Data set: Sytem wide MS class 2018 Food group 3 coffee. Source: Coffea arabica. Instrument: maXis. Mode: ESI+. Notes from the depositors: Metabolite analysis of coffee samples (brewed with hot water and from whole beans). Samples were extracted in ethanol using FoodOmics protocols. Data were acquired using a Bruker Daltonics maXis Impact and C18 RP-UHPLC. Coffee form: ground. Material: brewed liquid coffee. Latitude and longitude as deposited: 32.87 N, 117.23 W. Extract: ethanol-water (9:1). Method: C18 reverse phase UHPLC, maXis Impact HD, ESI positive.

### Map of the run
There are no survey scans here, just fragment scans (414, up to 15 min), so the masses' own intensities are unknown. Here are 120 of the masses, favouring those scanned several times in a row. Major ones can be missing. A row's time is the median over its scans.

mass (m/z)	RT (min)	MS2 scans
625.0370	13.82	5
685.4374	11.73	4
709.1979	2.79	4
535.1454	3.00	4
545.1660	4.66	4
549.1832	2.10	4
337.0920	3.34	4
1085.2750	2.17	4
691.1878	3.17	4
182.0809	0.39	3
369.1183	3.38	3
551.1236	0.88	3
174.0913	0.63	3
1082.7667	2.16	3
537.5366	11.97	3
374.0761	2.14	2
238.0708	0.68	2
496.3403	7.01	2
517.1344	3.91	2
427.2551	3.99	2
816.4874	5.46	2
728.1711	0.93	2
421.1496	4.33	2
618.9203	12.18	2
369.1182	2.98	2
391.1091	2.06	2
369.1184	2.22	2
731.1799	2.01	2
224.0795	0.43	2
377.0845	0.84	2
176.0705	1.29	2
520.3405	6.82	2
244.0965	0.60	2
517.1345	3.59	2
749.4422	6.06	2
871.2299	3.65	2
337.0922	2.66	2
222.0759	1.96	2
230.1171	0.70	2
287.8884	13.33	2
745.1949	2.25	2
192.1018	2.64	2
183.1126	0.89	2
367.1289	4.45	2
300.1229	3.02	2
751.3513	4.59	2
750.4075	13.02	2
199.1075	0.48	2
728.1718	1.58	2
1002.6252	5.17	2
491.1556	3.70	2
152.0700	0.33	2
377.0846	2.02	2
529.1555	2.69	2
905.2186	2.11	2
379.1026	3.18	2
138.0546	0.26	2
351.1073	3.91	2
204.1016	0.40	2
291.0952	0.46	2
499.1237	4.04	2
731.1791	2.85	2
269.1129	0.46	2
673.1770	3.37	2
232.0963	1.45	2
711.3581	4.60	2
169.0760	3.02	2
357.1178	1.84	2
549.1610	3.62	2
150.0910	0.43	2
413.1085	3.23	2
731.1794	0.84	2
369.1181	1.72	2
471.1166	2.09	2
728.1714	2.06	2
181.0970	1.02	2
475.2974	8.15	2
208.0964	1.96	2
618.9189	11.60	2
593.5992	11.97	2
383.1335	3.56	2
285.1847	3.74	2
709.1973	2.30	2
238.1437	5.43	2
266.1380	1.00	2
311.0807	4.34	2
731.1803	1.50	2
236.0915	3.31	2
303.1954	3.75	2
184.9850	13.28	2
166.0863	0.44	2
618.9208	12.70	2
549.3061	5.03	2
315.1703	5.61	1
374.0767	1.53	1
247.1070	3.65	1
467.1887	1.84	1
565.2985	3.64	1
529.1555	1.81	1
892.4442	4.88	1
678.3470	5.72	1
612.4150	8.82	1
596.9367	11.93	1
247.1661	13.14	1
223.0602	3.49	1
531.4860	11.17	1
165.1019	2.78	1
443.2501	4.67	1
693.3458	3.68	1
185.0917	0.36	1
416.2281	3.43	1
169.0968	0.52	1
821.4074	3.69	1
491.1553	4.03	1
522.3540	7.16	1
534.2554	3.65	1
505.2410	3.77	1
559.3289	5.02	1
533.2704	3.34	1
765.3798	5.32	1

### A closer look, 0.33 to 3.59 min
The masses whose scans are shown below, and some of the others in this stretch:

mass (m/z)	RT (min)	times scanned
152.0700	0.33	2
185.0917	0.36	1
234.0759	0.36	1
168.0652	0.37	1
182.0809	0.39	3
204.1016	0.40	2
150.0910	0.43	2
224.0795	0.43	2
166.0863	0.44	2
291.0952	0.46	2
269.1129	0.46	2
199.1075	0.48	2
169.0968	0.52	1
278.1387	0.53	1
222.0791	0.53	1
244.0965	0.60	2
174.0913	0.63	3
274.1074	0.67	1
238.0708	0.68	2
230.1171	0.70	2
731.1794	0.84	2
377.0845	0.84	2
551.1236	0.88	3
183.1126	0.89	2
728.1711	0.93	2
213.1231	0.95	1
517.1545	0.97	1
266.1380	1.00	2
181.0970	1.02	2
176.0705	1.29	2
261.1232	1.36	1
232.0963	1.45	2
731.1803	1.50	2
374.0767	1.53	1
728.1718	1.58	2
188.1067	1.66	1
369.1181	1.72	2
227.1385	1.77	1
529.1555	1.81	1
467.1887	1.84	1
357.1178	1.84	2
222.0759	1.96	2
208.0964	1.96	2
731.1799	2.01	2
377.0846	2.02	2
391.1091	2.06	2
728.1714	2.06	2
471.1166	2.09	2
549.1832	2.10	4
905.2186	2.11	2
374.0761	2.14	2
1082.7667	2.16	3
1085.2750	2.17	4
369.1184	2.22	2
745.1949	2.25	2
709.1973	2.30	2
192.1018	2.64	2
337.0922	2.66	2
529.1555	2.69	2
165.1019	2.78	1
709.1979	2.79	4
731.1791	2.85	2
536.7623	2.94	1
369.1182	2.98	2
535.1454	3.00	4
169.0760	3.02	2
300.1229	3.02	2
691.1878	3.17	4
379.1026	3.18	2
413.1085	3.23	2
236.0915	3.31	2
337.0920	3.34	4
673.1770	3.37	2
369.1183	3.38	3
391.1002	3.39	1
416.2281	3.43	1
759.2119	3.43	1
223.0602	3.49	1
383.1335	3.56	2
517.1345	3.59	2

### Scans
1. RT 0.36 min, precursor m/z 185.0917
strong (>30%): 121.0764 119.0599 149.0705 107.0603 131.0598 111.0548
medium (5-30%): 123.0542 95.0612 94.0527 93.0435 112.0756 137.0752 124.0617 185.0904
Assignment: Ion C8H13N2O3+, likely [M+H]+ of C8H12N2O3; structure open. Estimated probability 0.99. Likely class: Diazines.
Ranked candidates for C8H12N2O3 [M+H]+: 4-pyrazin-2-ylbutane-1,2,3-triol, OCC(O)C(O)Cc1cnccn1: 0.49 | 3-[3-(hydroxymethyl)pyrazin-2-yl]propane-1,2-diol, OCc1nccnc1CC(O)CO: 0.04 | not listed: 0.47
Peaks: m/z 94.0527 C5H6N2+• | m/z 95.0612 C5H7N2+ | m/z 107.0603 C6H7N2+ | m/z 111.0548 C5H7N2O+ | m/z 112.0756 C6H10NO+ | m/z 119.0599 C7H7N2+ | m/z 121.0764 C7H9N2+ | m/z 123.0542 C6H7N2O+ | m/z 131.0598 C8H7N2+ | m/z 149.0705 C8H9N2O+ | m/z 185.0904 C8H13N2O3+ precursor

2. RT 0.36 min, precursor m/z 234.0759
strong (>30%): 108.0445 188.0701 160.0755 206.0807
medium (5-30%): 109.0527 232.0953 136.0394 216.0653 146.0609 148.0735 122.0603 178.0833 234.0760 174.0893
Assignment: Composition C12H12NO4+; not identified further. Estimated probability 0.99.
Peaks: m/z 108.0445 C6H6NO+ | m/z 109.0527 C6H7NO+• | m/z 122.0603 C7H8NO+ | m/z 136.0394 C7H6NO2+ | m/z 160.0755 C10H10NO+ | m/z 188.0701 C11H10NO2+ | m/z 206.0807 C11H12NO3+ | m/z 216.0653 C12H10NO3+ | m/z 234.0760 C12H12NO4+ precursor

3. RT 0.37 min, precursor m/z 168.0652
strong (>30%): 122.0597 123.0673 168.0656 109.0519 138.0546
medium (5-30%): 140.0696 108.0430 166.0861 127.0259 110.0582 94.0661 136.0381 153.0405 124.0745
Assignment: Ion C8H10NO3+, likely [M+H]+ of C8H9NO3; structure open. Estimated probability 0.98.
Peaks: m/z 109.0519 C6H7NO+• | m/z 122.0597 C7H8NO+ | m/z 123.0673 C7H9NO+• | m/z 124.0745 C7H10NO+ | m/z 127.0259 C5H5NO3+• | m/z 136.0381 C7H6NO2+ | m/z 138.0546 C7H8NO2+ | m/z 140.0696 C7H10NO2+ | m/z 168.0656 C8H10NO3+ precursor

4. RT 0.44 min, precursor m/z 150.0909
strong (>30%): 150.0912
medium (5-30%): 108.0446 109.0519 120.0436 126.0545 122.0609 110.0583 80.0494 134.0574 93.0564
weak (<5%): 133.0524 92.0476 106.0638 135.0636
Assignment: Composition C9H12NO+; not identified further. Estimated probability 0.99.
Peaks: m/z 80.0494 C5H6N+ | m/z 93.0564 C6H7N+• | m/z 108.0446 C6H6NO+ | m/z 109.0519 C6H7NO+• | m/z 120.0436 C7H6NO+ | m/z 150.0912 C9H12NO+ precursor

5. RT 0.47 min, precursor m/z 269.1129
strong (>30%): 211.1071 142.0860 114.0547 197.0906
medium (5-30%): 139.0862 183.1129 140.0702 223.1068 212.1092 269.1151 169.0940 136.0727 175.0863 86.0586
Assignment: Best ion formula, uncertain: C12H17N2O5+. Estimated probability 0.69.
Peaks: m/z 114.0547 C5H8NO2+ | m/z 139.0862 C7H11N2O+ | m/z 140.0702 C7H10NO2+ | m/z 142.0860 C7H12NO2+ | m/z 175.0863 C10H11N2O+ | m/z 183.1129 C9H15N2O2+ | m/z 197.0906 C9H13N2O3+ | m/z 211.1071 C10H15N2O3+ | m/z 223.1068 C11H15N2O3+ | m/z 269.1151 C12H17N2O5+ precursor

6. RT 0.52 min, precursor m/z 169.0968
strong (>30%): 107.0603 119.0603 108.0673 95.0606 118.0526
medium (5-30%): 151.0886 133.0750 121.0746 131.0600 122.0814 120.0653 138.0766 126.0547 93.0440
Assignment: Ion C8H13N2O2+, likely [M+H]+ of C8H12N2O2; structure open. Estimated probability 0.98.
Ranked candidates for C8H12N2O2 [M+H]+: 2-[3-(2-hydroxyethyl)pyrazin-2-yl]ethanol, OCCc1nccnc1CCO: 0.32 | not listed: 0.68
Peaks: m/z 93.0440 C5H5N2+ | m/z 95.0606 C5H7N2+ | m/z 107.0603 C6H7N2+ | m/z 108.0673 C6H8N2+• | m/z 118.0526 C7H6N2+• | m/z 119.0603 C7H7N2+ | m/z 126.0547 C6H8NO2+ | m/z 133.0750 C8H9N2+

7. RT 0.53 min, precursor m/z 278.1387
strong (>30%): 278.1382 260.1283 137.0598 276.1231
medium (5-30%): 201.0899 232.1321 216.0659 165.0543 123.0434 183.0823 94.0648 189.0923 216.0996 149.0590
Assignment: Ion C15H20NO4+, likely [M+H]+ of C15H19NO4; structure open. Estimated probability 0.75.
Peaks: m/z 94.0648 C6H8N+ | m/z 123.0434 C7H7O2+ | m/z 137.0598 C8H9O2+ | m/z 149.0590 C9H9O2+ | m/z 165.0543 C9H9O3+ | m/z 201.0899 C13H13O2+ | m/z 216.0659 C12H10NO3+ | m/z 232.1321 C14H18NO2+ | m/z 260.1283 C15H18NO3+ | m/z 278.1382 C15H20NO4+ precursor

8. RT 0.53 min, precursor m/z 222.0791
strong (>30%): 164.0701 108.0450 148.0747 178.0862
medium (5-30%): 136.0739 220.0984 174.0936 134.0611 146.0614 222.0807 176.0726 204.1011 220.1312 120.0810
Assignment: Mass differences fit CH2O2 to 176.0726. Small ions: 120.0810 C8H10N+.

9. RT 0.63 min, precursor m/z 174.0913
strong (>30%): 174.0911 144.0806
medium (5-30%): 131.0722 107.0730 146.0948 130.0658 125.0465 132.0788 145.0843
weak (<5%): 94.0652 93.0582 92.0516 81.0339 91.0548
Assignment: Composition C11H12NO+; not identified further. Estimated probability 0.99.
Ranked candidates: C[n+]1cccc(Cc2ccco2)c1 as [M]+ (in silico): 0.06 | 5-(furan-2-ylmethyl)-2-methylpyridine, Cc1ccc(Cc2ccco2)cn1 as [M+H]+: 0.04 | not listed: 0.90
Peaks: m/z 81.0339 C5H5O+ | m/z 91.0548 C7H7+ | m/z 94.0652 C6H8N+ | m/z 107.0730 C7H9N+• | m/z 130.0658 C9H8N+ | m/z 131.0722 C9H9N+• | m/z 144.0806 C10H10N+ | m/z 174.0911 C11H12NO+ precursor

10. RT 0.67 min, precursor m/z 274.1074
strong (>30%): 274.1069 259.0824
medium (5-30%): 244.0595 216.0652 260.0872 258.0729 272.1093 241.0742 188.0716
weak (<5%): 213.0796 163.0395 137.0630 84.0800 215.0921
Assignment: Ion C15H16NO4+, likely [M+H]+ of C15H15NO4; structure open. Estimated probability 0.97.
Peaks: m/z 84.0800 C5H10N+ | m/z 216.0652 C12H10NO3+ | m/z 244.0595 C13H10NO4+ | m/z 259.0824 C14H13NO4+• | m/z 274.1069 C15H16NO4+ precursor

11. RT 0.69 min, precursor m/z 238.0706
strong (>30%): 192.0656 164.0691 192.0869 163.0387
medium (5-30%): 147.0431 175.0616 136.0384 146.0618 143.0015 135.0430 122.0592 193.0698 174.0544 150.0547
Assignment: Ion C11H12NO5+, likely [M+H]+ of C11H11NO5; structure open. Estimated probability 0.92.
Peaks: m/z 122.0592 C7H8NO+ | m/z 135.0430 C8H7O2+ | m/z 136.0384 C7H6NO2+ | m/z 147.0431 C9H7O2+ | m/z 150.0547 C8H8NO2+ | m/z 174.0544 C10H8NO2+ | m/z 175.0616 C10H9NO2+• | m/z 192.0656 C10H10NO3+

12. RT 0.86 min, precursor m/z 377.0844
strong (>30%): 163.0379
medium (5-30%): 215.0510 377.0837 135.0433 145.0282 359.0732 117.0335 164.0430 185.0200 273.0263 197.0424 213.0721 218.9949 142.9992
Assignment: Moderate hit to Chlorogenic Acid, O=C(C=Cc1ccc(O)c(O)c1)OC1CC(O)(C(=O)O)CC(O)C1O; C16H18O9 as [M+Na]+. The formula is firmer than the structure. Could also be Cryptochlorogenic acid (O=C(C=Cc1ccc(O)c(O)c1)OC1C(O)CC(O)(C(=O)O)CC1O).
Peaks: m/z 117.0335 C8H5O+ | m/z 135.0433 C8H7O2+ | m/z 145.0282 C9H5O2+ | m/z 185.0200 C9H6NaO3+ | m/z 197.0424 C7H10NaO5+ | m/z 215.0510 C7H12NaO6+ | m/z 377.0837 C16H18NaO9+ precursor

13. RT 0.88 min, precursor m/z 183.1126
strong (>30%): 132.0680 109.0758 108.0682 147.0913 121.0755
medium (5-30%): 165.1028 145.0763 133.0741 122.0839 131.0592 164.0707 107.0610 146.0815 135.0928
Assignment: Ion C9H15N2O2+, likely [M+H]+ of C9H14N2O2; structure open. Estimated probability 0.98. Likely class: Diazines.
Peaks: m/z 107.0610 C6H7N2+ | m/z 108.0682 C6H8N2+• | m/z 109.0758 C6H9N2+ | m/z 121.0755 C7H9N2+ | m/z 122.0839 C7H10N2+• | m/z 131.0592 C8H7N2+ | m/z 132.0680 C8H8N2+• | m/z 147.0913 C9H11N2+ | m/z 165.1028 C9H13N2O+

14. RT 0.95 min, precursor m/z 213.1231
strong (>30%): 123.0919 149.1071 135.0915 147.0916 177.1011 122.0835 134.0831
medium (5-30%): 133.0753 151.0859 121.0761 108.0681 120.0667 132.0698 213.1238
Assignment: Ion C10H17N2O3+, likely [M+H]+ of C10H16N2O3; structure open. Estimated probability 0.98. Likely class: Diazines.
Ranked candidates for C10H16N2O3 [M+H]+: 4-(5,6-dimethylpyrazin-2-yl)butane-1,2,3-triol, Cc1ncc(CC(O)C(O)CO)nc1C: 0.13 | Cc1cnc(C)c(CC(O)C(O)CO)n1 (in silico): 0.06 | Cc1cnc(CC(O)C(O)CO)c(C)n1 (in silico): 0.03 | not listed: 0.78
Peaks: m/z 108.0681 C6H8N2+• | m/z 121.0761 C7H9N2+ | m/z 122.0835 C7H10N2+• | m/z 123.0919 C7H11N2+ | m/z 133.0753 C8H9N2+ | m/z 134.0831 C8H10N2+• | m/z 135.0915 C8H11N2+ | m/z 147.0916 C9H11N2+ | m/z 149.1071 C9H13N2+ | m/z 151.0859 C8H11N2O+ | m/z 177.1011 C10H13N2O+ | m/z 213.1238 C10H17N2O3+ precursor

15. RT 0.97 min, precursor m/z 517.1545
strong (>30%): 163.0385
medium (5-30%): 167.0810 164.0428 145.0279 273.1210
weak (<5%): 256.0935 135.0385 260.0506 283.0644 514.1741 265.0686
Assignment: Tentatively O=C(C=Cc1ccc(OC2OC(CO)C(O)C(O)C2O)c(O)c1)OC1CC(O)(C(=O)O)CC(O)C1O or a related isomer (C22H28O14, [M+H]+). Estimated probability 0.52.
Ranked candidates for C22H28O14 [M+H]+: O=C(C=Cc1ccc(OC2OC(CO)C(O)C(O)C2O)c(O)c1)OC1CC(O)(C(=O)O)CC(O)C1O: 0.14 | 4-O-(4-O-glucopyranosylcaffeoyl)quinic acid, O=C(C=Cc1ccc(OC2OC(CO)C(O)C(O)C2O)c(O)c1)OC1C(O)CC(O)(C(=O)O)CC1O: 0.06 | not listed: 0.80
Peaks: m/z 145.0279 C9H5O2+

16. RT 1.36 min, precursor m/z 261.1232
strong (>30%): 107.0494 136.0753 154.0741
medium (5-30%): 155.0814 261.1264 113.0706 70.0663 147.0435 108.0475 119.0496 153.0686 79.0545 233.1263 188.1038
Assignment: Putatively cyclo(tyrosyl-prolyl) (C14H16N2O3, [M+H]+): O=C1C(Cc2ccc(O)cc2)N=C(O)C2CCCN12.
Peaks: m/z 79.0545 C6H7+ | m/z 107.0494 C7H7O+ hydroxybenzyl | m/z 113.0706 C5H9N2O+ | m/z 119.0496 C8H7O+ | m/z 136.0753 C8H10NO+ tyrosine immonium | m/z 147.0435 C9H7O2+ | m/z 153.0686 C12H9+ | m/z 154.0741 C7H10N2O2+• | m/z 155.0814 C7H11N2O2+ (*C1N=C(O)C2CCCN2C1=O)

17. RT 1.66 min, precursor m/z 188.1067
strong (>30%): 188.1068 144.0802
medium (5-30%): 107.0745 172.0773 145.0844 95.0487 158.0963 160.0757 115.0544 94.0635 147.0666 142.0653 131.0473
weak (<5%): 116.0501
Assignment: Composition C12H14NO+; not identified further. Estimated probability 0.95.
Peaks: m/z 95.0487 C6H7O+ | m/z 115.0544 C9H7+ | m/z 116.0501 C8H6N+ | m/z 142.0653 C10H8N+ | m/z 144.0802 C10H10N+ | m/z 147.0666 C9H9NO+• | m/z 158.0963 C11H12N+ | m/z 160.0757 C10H10NO+ | m/z 188.1068 C12H14NO+ precursor

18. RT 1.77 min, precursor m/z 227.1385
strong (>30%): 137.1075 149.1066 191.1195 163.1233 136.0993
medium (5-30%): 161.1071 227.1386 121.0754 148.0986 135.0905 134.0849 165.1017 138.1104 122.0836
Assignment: Ion C11H19N2O3+, likely [M+H]+ of C11H18N2O3; structure open. Estimated probability 0.99. Likely class: Diazines.
Peaks: m/z 121.0754 C7H9N2+ | m/z 122.0836 C7H10N2+• | m/z 135.0905 C8H11N2+ | m/z 136.0993 C8H12N2+• | m/z 137.1075 C8H13N2+ | m/z 148.0986 C9H12N2+• | m/z 149.1066 C9H13N2+ | m/z 161.1071 C10H13N2+ | m/z 163.1233 C10H15N2+ | m/z 165.1017 C9H13N2O+ | m/z 227.1386 C11H19N2O3+ precursor

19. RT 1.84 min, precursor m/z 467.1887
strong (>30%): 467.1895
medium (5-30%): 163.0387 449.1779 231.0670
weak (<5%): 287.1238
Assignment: Best ion formula, uncertain: C21H32NaO10+. Estimated probability 0.77.
Peaks: m/z 287.1238 C15H20NaO4+ | m/z 449.1779 C21H30NaO9+ | m/z 467.1895 C21H32NaO10+ precursor

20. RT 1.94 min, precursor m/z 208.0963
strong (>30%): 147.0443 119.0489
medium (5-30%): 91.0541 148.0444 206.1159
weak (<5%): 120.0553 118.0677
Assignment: Composition C11H14NO3+; not identified further. Estimated probability 1.00.
Peaks: m/z 91.0541 C7H7+ | m/z 119.0489 C8H7O+ | m/z 147.0443 C9H7O2+

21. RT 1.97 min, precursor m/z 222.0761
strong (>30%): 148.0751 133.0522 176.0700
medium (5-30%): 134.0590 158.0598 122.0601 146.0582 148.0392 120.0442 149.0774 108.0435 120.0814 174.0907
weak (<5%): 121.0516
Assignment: Ion C11H12NO4+, likely [M+H]+ of C11H11NO4; structure open. Estimated probability 0.98.
Ranked candidates for C11H11NO4 [M+H]+: 1-(4-hydroxyphenyl)-5-oxopyrrolidine-2-carboxylic acid, O=C(O)C1CCC(=O)N1c1ccc(O)cc1: 0.31 | O=C(O)C1CCc2ccc(O)cc2NC1=O: 0.07 | O=C1CCC(C(=O)O)c2cc(O)ccc2N1: 0.04 | O=C1CCC(C(=O)O)Nc2ccc(O)cc21 (in silico): 0.03 | not listed: 0.55
Peaks: m/z 108.0435 C6H6NO+ | m/z 120.0442 C7H6NO+ | m/z 120.0814 C8H10N+ | m/z 122.0601 C7H8NO+ | m/z 133.0522 C8H7NO+• | m/z 134.0590 C8H8NO+ | m/z 148.0392 C8H6NO2+ | m/z 148.0751 C9H10NO+ | m/z 158.0598 C10H8NO+ | m/z 176.0700 C10H10NO2+

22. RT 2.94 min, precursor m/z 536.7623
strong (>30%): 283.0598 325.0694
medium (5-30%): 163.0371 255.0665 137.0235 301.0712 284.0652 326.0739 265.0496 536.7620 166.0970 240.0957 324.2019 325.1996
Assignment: Unassigned.

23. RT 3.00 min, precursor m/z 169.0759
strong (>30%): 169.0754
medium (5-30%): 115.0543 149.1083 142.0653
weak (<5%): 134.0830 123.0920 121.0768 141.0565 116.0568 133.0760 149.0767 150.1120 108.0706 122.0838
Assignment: Ion C11H9N2+, likely [M+H]+ of C11H8N2; structure open. Estimated probability 0.99. Likely class: Indoles and derivatives.
Ranked candidates for C11H8N2 [M+H]+: Norharman, c1ccc2c(c1)[nH]c1cnccc12: 0.07 | Carboline, c1ccc2c(c1)[nH]c1ncccc12: 0.05 | not listed: 0.88
Peaks: m/z 115.0543 C9H7+ | m/z 141.0565 C10H7N+• | m/z 142.0653 C10H8N+ | m/z 169.0754 C11H9N2+ precursor

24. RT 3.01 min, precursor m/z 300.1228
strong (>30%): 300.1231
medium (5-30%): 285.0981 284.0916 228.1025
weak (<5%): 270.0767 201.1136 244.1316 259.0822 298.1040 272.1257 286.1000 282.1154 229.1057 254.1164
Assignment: Ion C17H18NO4+, likely [M+H]+ of C17H17NO4; structure open. Estimated probability 0.94.
Ranked candidates for C17H17NO4 [M+H]+: Cc1c(-c2cc3cc(N(C)C)ccc3o2)oc(=O)c(C)c1O: 0.29 | Cereolactam, Cc1cc(O)c2c3c(c(O)c4c(c13)OC(C)C4(C)C)NC2=O: 0.07 | CCNc1ccc2oc(-c3oc(=O)c(C)c(O)c3C)cc2c1: 0.03 | not listed: 0.61
Peaks: m/z 201.1136 C13H15NO+• | m/z 228.1025 C14H14NO2+ | m/z 244.1316 C15H18NO2+ | m/z 254.1164 C16H16NO2+ | m/z 259.0822 C14H13NO4+• | m/z 270.0767 C15H12NO4+ | m/z 284.0916 C16H14NO4+ | m/z 285.0981 C16H15NO4+• | m/z 300.1231 C17H18NO4+ precursor

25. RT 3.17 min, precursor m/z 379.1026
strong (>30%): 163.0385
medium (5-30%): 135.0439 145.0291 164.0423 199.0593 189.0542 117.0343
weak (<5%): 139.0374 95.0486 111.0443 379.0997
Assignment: Composition C18H19O9+; not identified further. Estimated probability 0.99.
Ranked candidates for C18H20O10 [M+H-H2O]+: CC(=O)OC1CC(O)(C(=O)O)CC(OC(=O)C=Cc2ccc(O)c(O)c2)C1O: 0.23 | CC(=O)OC1C(O)CC(O)(C(=O)O)CC1OC(=O)C=Cc1ccc(O)c(O)c1: 0.20 | not listed: 0.57
Peaks: m/z 135.0439 C8H7O2+ | m/z 145.0291 C9H5O2+ | m/z 189.0542 C11H9O3+ | m/z 199.0593 C9H11O5+ | m/z 379.0997 C18H19O9+ precursor

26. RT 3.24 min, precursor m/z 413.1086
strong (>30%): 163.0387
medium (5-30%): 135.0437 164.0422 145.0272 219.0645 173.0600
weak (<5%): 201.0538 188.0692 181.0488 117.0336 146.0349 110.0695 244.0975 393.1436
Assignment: Ion C18H21O11+, likely [M+H]+ of C18H20O11; structure open. Estimated probability 0.92.
Peaks: m/z 135.0437 C8H7O2+ | m/z 145.0272 C9H5O2+ | m/z 173.0600 C11H9O2+ | m/z 219.0645 C12H11O4+

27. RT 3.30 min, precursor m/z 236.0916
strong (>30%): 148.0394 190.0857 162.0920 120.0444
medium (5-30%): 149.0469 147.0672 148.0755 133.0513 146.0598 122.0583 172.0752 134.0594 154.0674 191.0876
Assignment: Ion C12H14NO4+, likely [M+H]+ of C12H13NO4; structure open. Estimated probability 0.98.
Peaks: m/z 120.0444 C7H6NO+ | m/z 133.0513 C8H7NO+• | m/z 134.0594 C8H8NO+ | m/z 146.0598 C9H8NO+ | m/z 147.0672 C9H9NO+• | m/z 148.0394 C8H6NO2+ | m/z 148.0755 C9H10NO+ | m/z 149.0469 C8H7NO2+• | m/z 162.0920 C10H12NO+ | m/z 172.0752 C11H10NO+ | m/z 190.0857 C11H12NO2+

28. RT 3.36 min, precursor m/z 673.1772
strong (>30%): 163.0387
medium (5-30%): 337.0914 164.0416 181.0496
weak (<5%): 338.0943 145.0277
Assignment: Composition C32H33O16+; not identified further. Estimated probability 0.99.
Peaks: m/z 181.0496 C9H9O4+ | m/z 337.0914 C16H17O8+

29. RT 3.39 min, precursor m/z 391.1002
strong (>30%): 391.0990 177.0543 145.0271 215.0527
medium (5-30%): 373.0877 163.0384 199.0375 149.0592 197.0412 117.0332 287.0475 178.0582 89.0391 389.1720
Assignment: Composition C17H20NaO9+; not identified further. Estimated probability 0.98. Likely class: Organooxygen compounds.
Peaks: m/z 89.0391 C7H5+ | m/z 117.0332 C8H5O+ | m/z 149.0592 C9H9O2+ | m/z 177.0543 C10H9O3+ | m/z 197.0412 C7H10NaO5+ | m/z 199.0375 C12H7O3+ | m/z 215.0527 C7H12NaO6+ | m/z 373.0877 C17H18NaO8+ | m/z 391.0990 C17H20NaO9+ precursor

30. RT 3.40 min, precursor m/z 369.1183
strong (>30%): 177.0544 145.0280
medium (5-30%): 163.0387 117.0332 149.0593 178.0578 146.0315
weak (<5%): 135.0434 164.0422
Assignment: 3-O-Feruloylquinic acid, COc1cc(C=CC(=O)OC2CC(O)(C(=O)O)CC(O)C2O)ccc1O or a close isomer (C17H20O9, [M+H]+). Estimated probability 0.97. Likely class: Organooxygen compounds.
Ranked candidates for C17H20O9 [M+H]+: 3-O-Feruloylquinic acid, COc1cc(C=CC(=O)OC2CC(O)(C(=O)O)CC(O)C2O)ccc1O: 0.36 | COc1ccc(C=CC(=O)OC2CC(O)(C(=O)O)CC(O)C2O)cc1O: 0.08 | 4-Feruloylquinic acid, COc1cc(C=CC(=O)OC2C(O)CC(O)(C(=O)O)CC2O)ccc1O: 0.04 | not listed: 0.52
Peaks: m/z 117.0332 C8H5O+ | m/z 135.0434 C8H7O2+ | m/z 145.0280 C9H5O2+ | m/z 149.0593 C9H9O2+ | m/z 177.0544 C10H9O3+

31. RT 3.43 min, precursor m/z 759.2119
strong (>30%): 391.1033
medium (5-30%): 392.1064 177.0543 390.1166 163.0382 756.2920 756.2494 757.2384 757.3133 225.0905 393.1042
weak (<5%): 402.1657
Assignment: Elutes with scan 30, and the two masses fit one molecule, C17H20O9, as [M+H]+ there and [2M+Na]+ here. That would make the ion C34H40NaO18+.
Peaks: m/z 177.0543 C10H9O3+ | m/z 225.0905 C15H13O2+ | m/z 390.1166 C16H22O11+• | m/z 391.1033 C19H19O9+ | m/z 393.1042 C15H21O12+

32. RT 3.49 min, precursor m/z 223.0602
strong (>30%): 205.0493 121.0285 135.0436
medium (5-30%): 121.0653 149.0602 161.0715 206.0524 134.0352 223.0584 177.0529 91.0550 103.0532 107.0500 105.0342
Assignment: Ion C11H11O5+, likely [M+H]+ of C11H10O5; structure open. Estimated probability 0.96.
Peaks: m/z 91.0550 C7H7+ | m/z 103.0532 C8H7+ | m/z 105.0342 C7H5O+ | m/z 121.0285 C7H5O2+ | m/z 121.0653 C8H9O+ | m/z 134.0352 C8H6O2+• | m/z 135.0436 C8H7O2+ | m/z 149.0602 C9H9O2+ | m/z 205.0493 C11H9O4+ | m/z 223.0584 C11H11O5+ precursor

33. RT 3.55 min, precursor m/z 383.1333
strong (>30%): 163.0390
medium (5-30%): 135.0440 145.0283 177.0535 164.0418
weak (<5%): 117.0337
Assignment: Ion C18H23O9+, likely [M+H]+ of C18H22O9; structure open. Estimated probability 0.94.
Ranked candidates for C18H22O9 [M+H]+: Ethyl chlorogenate, CCOC(=O)C1(O)CC(O)C(O)C(OC(=O)C=Cc2ccc(O)c(O)c2)C1: 0.44 | Ethyl 4-O-caffeoylquinate, CCOC(=O)C1(O)CC(O)C(OC(=O)C=Cc2ccc(O)c(O)c2)C(O)C1: 0.06 | COC(=O)C1(O)CC(O)C(OC(=O)C=Cc2ccc(O)c(OC)c2)C(O)C1: 0.03 | not listed: 0.47
Peaks: m/z 117.0337 C8H5O+ | m/z 135.0440 C8H7O2+ | m/z 145.0283 C9H5O2+ | m/z 177.0535 C10H9O3+

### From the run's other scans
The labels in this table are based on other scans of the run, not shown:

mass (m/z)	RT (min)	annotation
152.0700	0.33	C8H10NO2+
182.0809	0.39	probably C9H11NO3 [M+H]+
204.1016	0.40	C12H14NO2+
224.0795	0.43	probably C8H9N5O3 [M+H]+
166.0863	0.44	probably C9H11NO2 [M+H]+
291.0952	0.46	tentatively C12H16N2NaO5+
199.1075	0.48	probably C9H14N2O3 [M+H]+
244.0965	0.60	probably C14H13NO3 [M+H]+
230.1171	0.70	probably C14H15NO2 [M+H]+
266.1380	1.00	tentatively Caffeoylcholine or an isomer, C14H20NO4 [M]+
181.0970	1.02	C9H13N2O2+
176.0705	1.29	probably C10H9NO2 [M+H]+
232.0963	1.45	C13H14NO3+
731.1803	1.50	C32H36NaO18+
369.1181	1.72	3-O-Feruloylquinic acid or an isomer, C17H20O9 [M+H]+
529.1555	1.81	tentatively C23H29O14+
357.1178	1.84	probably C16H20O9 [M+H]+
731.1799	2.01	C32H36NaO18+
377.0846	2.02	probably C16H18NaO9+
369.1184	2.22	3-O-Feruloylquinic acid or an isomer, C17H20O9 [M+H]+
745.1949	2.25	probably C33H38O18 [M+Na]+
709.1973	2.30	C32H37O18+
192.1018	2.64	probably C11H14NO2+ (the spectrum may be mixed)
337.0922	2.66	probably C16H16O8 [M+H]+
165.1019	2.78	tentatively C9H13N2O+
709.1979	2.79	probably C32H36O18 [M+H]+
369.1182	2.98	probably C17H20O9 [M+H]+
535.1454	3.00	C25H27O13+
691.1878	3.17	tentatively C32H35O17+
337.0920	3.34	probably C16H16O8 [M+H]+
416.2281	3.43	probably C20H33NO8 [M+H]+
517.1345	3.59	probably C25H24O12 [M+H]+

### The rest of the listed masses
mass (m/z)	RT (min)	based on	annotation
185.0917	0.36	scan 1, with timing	probably [M+NH4]+ of the molecule that gives 168.0652 (C8H9NO3)
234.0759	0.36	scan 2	C12H12NO4+
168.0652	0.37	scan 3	probably C8H9NO3 [M+H]+
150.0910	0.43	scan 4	C9H12NO+
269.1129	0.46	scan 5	tentatively C12H17N2O5+
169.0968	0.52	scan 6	probably C8H12N2O2 [M+H]+
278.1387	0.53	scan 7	probably C15H19NO4 [M+H]+
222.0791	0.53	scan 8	not assigned
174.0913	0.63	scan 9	C11H12NO+
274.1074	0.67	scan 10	probably C15H15NO4 [M+H]+
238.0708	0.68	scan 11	probably C11H11NO5 [M+H]+
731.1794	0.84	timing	probably [2M+Na]+ of the molecule that gives 377.0845 (tentatively Chlorogenic Acid or an isomer)
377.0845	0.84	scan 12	tentatively Chlorogenic Acid or an isomer, C16H18O9 [M+Na]+
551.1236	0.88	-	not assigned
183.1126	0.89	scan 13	probably C9H14N2O2 [M+H]+
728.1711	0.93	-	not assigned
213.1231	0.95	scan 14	probably C10H16N2O3 [M+H]+
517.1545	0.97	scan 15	tentatively O=C(C=Cc1ccc(OC2OC(CO)C(O)C(O)C2O)c(O)c1)OC1CC(O)(C(=O)O)CC(O)C1O or an isomer, C22H28O14 [M+H]+
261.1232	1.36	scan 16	putatively cyclo(tyrosyl-prolyl), C14H16N2O3 [M+H]+
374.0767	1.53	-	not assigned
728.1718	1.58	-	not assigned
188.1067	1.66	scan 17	C12H14NO+
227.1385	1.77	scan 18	probably C11H18N2O3 [M+H]+
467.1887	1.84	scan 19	tentatively C21H32NaO10+
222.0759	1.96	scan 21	probably C11H11NO4 [M+H]+
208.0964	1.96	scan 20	C11H14NO3+
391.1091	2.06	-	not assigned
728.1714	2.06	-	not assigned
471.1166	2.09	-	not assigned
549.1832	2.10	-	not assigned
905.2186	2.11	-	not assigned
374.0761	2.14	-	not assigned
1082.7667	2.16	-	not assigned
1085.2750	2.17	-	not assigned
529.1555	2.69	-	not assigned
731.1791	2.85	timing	probably [M+Na]+ of the molecule that gives 709.1979 (C32H36O18)
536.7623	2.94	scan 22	not assigned
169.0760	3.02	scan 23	probably C11H8N2 [M+H]+
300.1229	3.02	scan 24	probably C17H17NO4 [M+H]+
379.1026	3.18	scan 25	C18H19O9+
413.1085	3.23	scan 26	probably C18H20O11 [M+H]+
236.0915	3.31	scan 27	probably C12H13NO4 [M+H]+
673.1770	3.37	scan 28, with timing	probably [2M+H]+ of the molecule that gives 337.0920 (C16H16O8)
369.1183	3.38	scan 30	3-O-Feruloylquinic acid or an isomer, C17H20O9 [M+H]+
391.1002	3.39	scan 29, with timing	probably [M+Na]+ of the molecule that gives 369.1183 (3-O-Feruloylquinic acid or an isomer)
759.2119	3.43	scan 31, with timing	probably [2M+Na]+ of the molecule that gives 369.1183 (3-O-Feruloylquinic acid or an isomer)
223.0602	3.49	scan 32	probably C11H10O5 [M+H]+
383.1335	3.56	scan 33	probably C18H22O9 [M+H]+

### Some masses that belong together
- At 0.37 min, 2 masses probably come from one molecule, C8H9NO3: 168.0652 [M+H]+ and 185.0917 [M+NH4]+.
- At 0.84 min, 2 masses probably come from one molecule, tentatively Chlorogenic Acid or an isomer (C16H18O9): 377.0845 [M+Na]+ and 731.1794 [2M+Na]+.
- At 2.79 min, 2 masses probably come from one molecule, C32H36O18: 709.1979 [M+H]+ and 731.1791 [M+Na]+.
- At 3.34 min, 2 masses probably come from one molecule, C16H16O8: 337.0920 [M+H]+ and 673.1770 [2M+H]+.
- At 3.38 min, 3 masses probably come from one molecule, 3-O-Feruloylquinic acid or an isomer (C17H20O9): 369.1183 [M+H]+, 391.1002 [M+Na]+ and 759.2119 [2M+Na]+.